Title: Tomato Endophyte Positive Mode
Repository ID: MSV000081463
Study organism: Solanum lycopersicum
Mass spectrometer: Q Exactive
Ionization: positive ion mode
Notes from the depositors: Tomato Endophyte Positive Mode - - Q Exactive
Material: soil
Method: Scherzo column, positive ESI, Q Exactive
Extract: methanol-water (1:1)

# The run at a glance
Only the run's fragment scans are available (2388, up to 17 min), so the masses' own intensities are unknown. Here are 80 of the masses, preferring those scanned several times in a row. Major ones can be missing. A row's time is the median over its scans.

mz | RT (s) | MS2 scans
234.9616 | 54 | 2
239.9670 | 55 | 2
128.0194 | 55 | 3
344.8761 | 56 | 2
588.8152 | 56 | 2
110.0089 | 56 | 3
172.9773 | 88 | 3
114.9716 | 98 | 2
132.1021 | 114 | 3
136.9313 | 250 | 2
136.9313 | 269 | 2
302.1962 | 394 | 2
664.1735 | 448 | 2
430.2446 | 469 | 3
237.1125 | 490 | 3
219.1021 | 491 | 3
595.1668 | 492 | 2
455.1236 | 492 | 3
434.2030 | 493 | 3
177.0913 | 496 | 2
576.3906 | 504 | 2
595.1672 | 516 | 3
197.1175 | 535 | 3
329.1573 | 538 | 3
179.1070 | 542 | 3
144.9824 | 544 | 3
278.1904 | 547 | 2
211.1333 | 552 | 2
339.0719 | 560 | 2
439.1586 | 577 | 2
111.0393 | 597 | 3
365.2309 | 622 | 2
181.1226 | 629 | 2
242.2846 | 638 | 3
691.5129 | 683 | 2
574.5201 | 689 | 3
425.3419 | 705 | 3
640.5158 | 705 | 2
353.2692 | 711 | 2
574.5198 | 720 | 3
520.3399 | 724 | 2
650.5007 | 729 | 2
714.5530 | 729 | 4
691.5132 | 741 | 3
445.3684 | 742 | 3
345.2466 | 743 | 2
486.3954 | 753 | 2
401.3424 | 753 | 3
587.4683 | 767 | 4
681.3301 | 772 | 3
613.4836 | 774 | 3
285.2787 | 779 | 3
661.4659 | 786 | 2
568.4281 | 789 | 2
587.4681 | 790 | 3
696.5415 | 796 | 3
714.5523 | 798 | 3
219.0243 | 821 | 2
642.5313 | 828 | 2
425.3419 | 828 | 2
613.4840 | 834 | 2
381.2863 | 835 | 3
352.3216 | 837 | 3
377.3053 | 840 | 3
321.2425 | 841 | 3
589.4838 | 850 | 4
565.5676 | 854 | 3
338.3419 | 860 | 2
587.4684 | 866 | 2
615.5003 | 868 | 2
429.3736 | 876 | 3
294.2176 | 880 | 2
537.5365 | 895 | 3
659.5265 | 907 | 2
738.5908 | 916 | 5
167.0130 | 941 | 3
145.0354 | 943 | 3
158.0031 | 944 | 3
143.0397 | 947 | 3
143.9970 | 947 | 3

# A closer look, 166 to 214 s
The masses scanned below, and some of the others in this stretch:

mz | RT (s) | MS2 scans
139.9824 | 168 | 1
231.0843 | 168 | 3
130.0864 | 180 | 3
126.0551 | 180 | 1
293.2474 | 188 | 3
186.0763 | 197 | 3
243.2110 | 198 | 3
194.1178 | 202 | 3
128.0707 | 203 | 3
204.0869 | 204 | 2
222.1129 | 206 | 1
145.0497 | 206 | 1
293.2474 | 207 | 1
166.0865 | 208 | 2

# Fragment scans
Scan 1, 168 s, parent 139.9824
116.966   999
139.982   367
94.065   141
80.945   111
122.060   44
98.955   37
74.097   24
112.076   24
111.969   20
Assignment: Reads as inorganic or metal-containing ion. A better scan would help confirm this. (p = 0.78)

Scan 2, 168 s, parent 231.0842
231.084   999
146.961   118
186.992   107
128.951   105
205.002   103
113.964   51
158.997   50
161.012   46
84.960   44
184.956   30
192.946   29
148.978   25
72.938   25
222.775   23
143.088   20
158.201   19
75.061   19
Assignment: Best ion formula, uncertain: C8H16NaO6+. This ion alone may not settle the call.

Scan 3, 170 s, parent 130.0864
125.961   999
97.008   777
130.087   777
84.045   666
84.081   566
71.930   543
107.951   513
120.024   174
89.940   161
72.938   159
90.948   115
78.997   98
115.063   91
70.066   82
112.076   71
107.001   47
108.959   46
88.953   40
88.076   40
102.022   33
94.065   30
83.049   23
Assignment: C6H12NO2+; most likely C6H11NO2 as [M+H]+. No structure assigned. Some main peaks are unassigned, so the spectrum may be mixed.

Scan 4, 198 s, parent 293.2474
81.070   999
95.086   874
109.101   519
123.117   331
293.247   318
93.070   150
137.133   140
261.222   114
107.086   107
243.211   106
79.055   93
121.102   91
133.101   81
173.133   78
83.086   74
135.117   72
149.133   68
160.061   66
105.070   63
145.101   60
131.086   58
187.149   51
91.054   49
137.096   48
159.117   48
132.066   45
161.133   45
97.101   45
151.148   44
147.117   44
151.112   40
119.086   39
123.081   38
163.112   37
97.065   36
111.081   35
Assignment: C19H33O2+; most likely C19H32O2 as [M+H]+. No structure assigned. (p = 0.93). Class: Fatty Acyls.
Peaks:
  79.055 C6H7+
  81.070 C6H9+
  83.086 C6H11+
  91.054 C7H7+
  93.070 C7H9+
  95.086 C7H11+
  97.101 C7H13+
  105.070 C8H9+
  107.086 C8H11+
  109.101 C8H13+
  121.102 C9H13+
  123.117 C9H15+
  131.086 C10H11+
  133.101 C10H13+
  135.117 C10H15+
  137.096 C9H13O+
  137.133 C10H17+
  145.101 C11H13+
  147.117 C11H15+
  149.133 C11H17+
  151.148 C11H19+
  159.117 C12H15+
  161.133 C12H17+
  243.211 C18H27+
  261.222 C18H29O+
  293.247 C19H33O2+ precursor

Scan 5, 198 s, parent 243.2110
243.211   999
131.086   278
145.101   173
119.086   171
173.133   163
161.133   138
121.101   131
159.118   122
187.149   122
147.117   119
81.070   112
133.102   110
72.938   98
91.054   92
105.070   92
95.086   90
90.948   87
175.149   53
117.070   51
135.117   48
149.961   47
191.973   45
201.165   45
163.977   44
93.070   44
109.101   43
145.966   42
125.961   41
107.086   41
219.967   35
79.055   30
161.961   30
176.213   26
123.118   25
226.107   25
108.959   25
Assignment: Best ion formula, uncertain: C18H27+. (p = 0.86).
Peaks:
  79.055 C6H7+
  81.070 C6H9+
  91.054 C7H7+
  93.070 C7H9+
  95.086 C7H11+
  105.070 C8H9+
  107.086 C8H11+
  109.101 C8H13+
  117.070 C9H9+
  119.086 C9H11+
  121.101 C9H13+
  123.118 C9H15+
  131.086 C10H11+
  133.102 C10H13+
  135.117 C10H15+
  145.101 C11H13+
  147.117 C11H15+
  159.118 C12H15+
  161.133 C12H17+
  173.133 C13H17+
  175.149 C13H19+
  187.149 C14H19+
  201.165 C15H21+
  243.211 C18H27+ precursor

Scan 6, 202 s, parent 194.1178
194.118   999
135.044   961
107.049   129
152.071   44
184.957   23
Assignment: Ion formula C11H16NO2+; adduct and structure open. (p = 0.99).
Peaks:
  107.049 C7H7O+
  135.044 C8H7O2+
  152.071 C8H10NO2+
  194.118 C11H16NO2+ precursor

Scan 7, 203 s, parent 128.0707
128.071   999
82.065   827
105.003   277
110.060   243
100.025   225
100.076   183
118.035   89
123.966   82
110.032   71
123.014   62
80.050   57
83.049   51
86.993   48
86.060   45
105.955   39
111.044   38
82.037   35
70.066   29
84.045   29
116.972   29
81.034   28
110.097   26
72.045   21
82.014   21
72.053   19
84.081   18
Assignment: Ion formula C6H10NO2+; adduct and structure open. (p = 0.97).
Peaks:
  80.050 C5H6N+
  82.065 C5H8N+
  83.049 C5H7O+
  86.060 C4H8NO+
  100.076 C5H10NO+
  110.060 C6H8NO+
  111.044 C6H7O2+
  128.071 C6H10NO2+ precursor

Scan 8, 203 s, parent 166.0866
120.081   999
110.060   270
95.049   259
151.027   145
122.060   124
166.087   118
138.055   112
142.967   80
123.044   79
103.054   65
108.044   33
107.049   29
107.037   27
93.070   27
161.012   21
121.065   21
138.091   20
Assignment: Ion formula C9H12NO2+; adduct and structure open. (p = 0.98).
Peaks:
  95.049 C6H7O+
  103.054 C8H7+
  110.060 C6H8NO+
  120.081 C8H10N+
  122.060 C7H8NO+
  123.044 C7H7O2+
  138.055 C7H8NO2+
  166.087 C9H12NO2+ precursor

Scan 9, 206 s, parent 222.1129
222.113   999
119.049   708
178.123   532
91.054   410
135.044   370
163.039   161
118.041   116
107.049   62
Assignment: Ion formula C12H16NO3+; adduct and structure open. (p = 1.00).
Peaks:
  91.054 C7H7+
  107.049 C7H7O+
  118.041 C8H6O+•
  119.049 C8H7O+
  135.044 C8H7O2+
  163.039 C9H7O3+
  178.123 C11H16NO+
  222.113 C12H16NO3+ precursor

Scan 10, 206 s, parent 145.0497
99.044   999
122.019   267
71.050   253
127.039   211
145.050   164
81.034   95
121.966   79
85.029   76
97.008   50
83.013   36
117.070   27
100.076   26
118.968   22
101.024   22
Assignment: Ion formula C6H9O4+; adduct and structure open. (p = 1.00).
Peaks:
  71.050 C4H7O+
  81.034 C5H5O+
  85.029 C4H5O2+
  99.044 C5H7O2+
  127.039 C6H7O3+
  145.050 C6H9O4+ precursor

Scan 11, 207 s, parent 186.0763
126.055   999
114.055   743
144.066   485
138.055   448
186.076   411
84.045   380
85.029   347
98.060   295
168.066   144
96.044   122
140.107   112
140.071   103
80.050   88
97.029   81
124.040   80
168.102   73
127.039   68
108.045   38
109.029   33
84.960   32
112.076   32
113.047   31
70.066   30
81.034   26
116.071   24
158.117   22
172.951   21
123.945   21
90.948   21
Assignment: Ion formula C8H12NO4+; adduct and structure open. (p = 1.00).
Peaks:
  80.050 C5H6N+
  84.045 C4H6NO+
  85.029 C4H5O2+
  96.044 C5H6NO+
  97.029 C5H5O2+
  98.060 C5H8NO+
  114.055 C5H8NO2+
  124.040 C6H6NO2+
  126.055 C6H8NO2+
  127.039 C6H7O3+
  138.055 C7H8NO2+
  140.071 C7H10NO2+
  144.066 C6H10NO3+
  168.066 C8H10NO3+
  186.076 C8H12NO4+ precursor

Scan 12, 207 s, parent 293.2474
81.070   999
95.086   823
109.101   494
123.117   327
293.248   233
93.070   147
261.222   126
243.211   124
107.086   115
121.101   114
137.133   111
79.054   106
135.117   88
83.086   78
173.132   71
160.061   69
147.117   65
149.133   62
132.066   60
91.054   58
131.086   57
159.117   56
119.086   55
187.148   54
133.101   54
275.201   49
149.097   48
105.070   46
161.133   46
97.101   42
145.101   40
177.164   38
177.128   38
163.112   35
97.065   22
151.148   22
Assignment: C19H33O2+; most likely C19H32O2 as [M+H]+. No structure assigned. (p = 0.93). Class: Fatty Acyls.
Peaks:
  79.054 C6H7+
  81.070 C6H9+
  83.086 C6H11+
  91.054 C7H7+
  93.070 C7H9+
  95.086 C7H11+
  97.101 C7H13+
  105.070 C8H9+
  107.086 C8H11+
  109.101 C8H13+
  119.086 C9H11+
  121.101 C9H13+
  123.117 C9H15+
  131.086 C10H11+
  133.101 C10H13+
  135.117 C10H15+
  137.133 C10H17+
  145.101 C11H13+
  147.117 C11H15+
  149.097 C10H13O+
  149.133 C11H17+
  159.117 C12H15+
  161.133 C12H17+
  243.211 C18H27+
  261.222 C18H29O+
  293.248 C19H33O2+ precursor

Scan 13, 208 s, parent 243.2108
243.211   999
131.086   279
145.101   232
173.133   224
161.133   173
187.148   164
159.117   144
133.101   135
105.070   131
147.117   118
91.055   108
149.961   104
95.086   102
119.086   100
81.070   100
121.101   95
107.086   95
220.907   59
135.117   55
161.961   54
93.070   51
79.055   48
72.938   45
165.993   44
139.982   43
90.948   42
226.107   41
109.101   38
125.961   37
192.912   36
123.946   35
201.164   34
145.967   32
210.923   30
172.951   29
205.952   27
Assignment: Ion formula C18H27+; adduct and structure open. (p = 1.00).
Peaks:
  79.055 C6H7+
  81.070 C6H9+
  91.055 C7H7+
  93.070 C7H9+
  95.086 C7H11+
  105.070 C8H9+
  107.086 C8H11+
  109.101 C8H13+
  119.086 C9H11+
  121.101 C9H13+
  131.086 C10H11+
  133.101 C10H13+
  135.117 C10H15+
  145.101 C11H13+
  147.117 C11H15+
  159.117 C12H15+
  161.133 C12H17+
  173.133 C13H17+
  187.148 C14H19+
  201.164 C15H21+
  243.211 C18H27+ precursor
Possible structures for C18H28O [M+H-H2O]+ (probability):
  4% CCC=CCC=CCC=CC=CC(O)CC=CCC (in silico)
  3% CCC=CCC=CC=CC(O)CC=CCC=CCC (in silico)
  3% CCC=CCC=CCC=CCC=CC=CC(O)CC (in silico)
  90% none of these

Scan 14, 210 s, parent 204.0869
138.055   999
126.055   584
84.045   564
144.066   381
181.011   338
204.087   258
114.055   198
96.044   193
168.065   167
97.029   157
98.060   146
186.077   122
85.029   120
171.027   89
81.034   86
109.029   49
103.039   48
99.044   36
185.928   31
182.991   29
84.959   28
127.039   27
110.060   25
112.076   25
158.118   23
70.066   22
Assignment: Level 2: N-acetylglucosamine | C8H15NO6 | [M+H-H2O]+ | C1(O)OC(CO)C(O)C(O)C1NC(C)=O Alternative with the same formula: N-Acetyl-D-Mannosamine (CC(=O)NC(C=O)C(O)C(O)C(O)CO). Belongs to Organic oxygen compounds / Organooxygen compounds.
Peaks:
  70.066 C4H8N+
  81.034 C5H5O+
  84.045 C4H6NO+
  85.029 C4H5O2+
  96.044 C5H6NO+
  97.029 C5H5O2+
  98.060 C5H8NO+
  99.044 C5H7O2+
  103.039 C4H7O3+
  109.029 C6H5O2+
  114.055 C5H8NO2+
  126.055 C6H8NO2+
  127.039 C6H7O3+
  138.055 C7H8NO2+
  144.066 C6H10NO3+
  168.065 C8H10NO3+
  186.077 C8H12NO4+
  204.087 C8H14NO5+ precursor

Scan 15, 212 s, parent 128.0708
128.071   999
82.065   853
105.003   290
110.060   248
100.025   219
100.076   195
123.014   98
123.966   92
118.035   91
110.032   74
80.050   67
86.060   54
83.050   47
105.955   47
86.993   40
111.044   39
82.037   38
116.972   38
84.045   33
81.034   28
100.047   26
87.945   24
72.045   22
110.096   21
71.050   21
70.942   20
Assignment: Ion formula C6H10NO2+; adduct and structure open. (p = 0.97).
Peaks:
  80.050 C5H6N+
  82.065 C5H8N+
  83.050 C5H7O+
  86.060 C4H8NO+
  100.076 C5H10NO+
  110.060 C6H8NO+
  111.044 C6H7O2+
  128.071 C6H10NO2+ precursor

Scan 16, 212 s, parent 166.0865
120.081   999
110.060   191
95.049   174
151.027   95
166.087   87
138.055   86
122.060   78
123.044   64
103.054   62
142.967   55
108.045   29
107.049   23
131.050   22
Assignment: Ion formula C9H12NO2+; adduct and structure open. (p = 1.00).
Peaks:
  95.049 C6H7O+
  103.054 C8H7+
  110.060 C6H8NO+
  120.081 C8H10N+
  122.060 C7H8NO+
  123.044 C7H7O2+
  138.055 C7H8NO2+
  166.087 C9H12NO2+ precursor

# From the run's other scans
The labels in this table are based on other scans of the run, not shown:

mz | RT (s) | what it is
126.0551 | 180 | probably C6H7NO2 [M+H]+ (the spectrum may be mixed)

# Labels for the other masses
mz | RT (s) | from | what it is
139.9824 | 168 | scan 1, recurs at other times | probably an inorganic or metal-containing ion (perhaps background, or a peak's tail)
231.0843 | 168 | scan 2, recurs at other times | tentatively C8H16NaO6+ (perhaps background, or a peak's tail)
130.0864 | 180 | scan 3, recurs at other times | probably C6H11NO2 [M+H]+ (the spectrum may be mixed) (perhaps background, or a peak's tail)
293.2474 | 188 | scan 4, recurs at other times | probably C19H32O2 [M+H]+ (perhaps background, or a peak's tail)
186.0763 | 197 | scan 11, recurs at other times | C8H12NO4+ (perhaps background, or a peak's tail)
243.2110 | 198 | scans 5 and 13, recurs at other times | tentatively C18H27+ (perhaps background, or a peak's tail)
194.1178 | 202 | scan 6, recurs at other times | C11H16NO2+ (perhaps background, or a peak's tail)
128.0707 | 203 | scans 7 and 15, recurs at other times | C6H10NO2+ (perhaps background, or a peak's tail)
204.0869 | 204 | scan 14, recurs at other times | putatively N-acetylglucosamine or an isomer, C8H15NO6 [M+H-H2O]+ (perhaps background, or a peak's tail)
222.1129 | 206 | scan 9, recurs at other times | C12H16NO3+ (perhaps background, or a peak's tail)
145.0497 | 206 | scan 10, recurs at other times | C6H9O4+ (perhaps background, or a peak's tail)
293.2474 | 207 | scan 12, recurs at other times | probably C19H32O2 [M+H]+ (perhaps background, or a peak's tail)
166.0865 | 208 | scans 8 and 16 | C9H12NO2+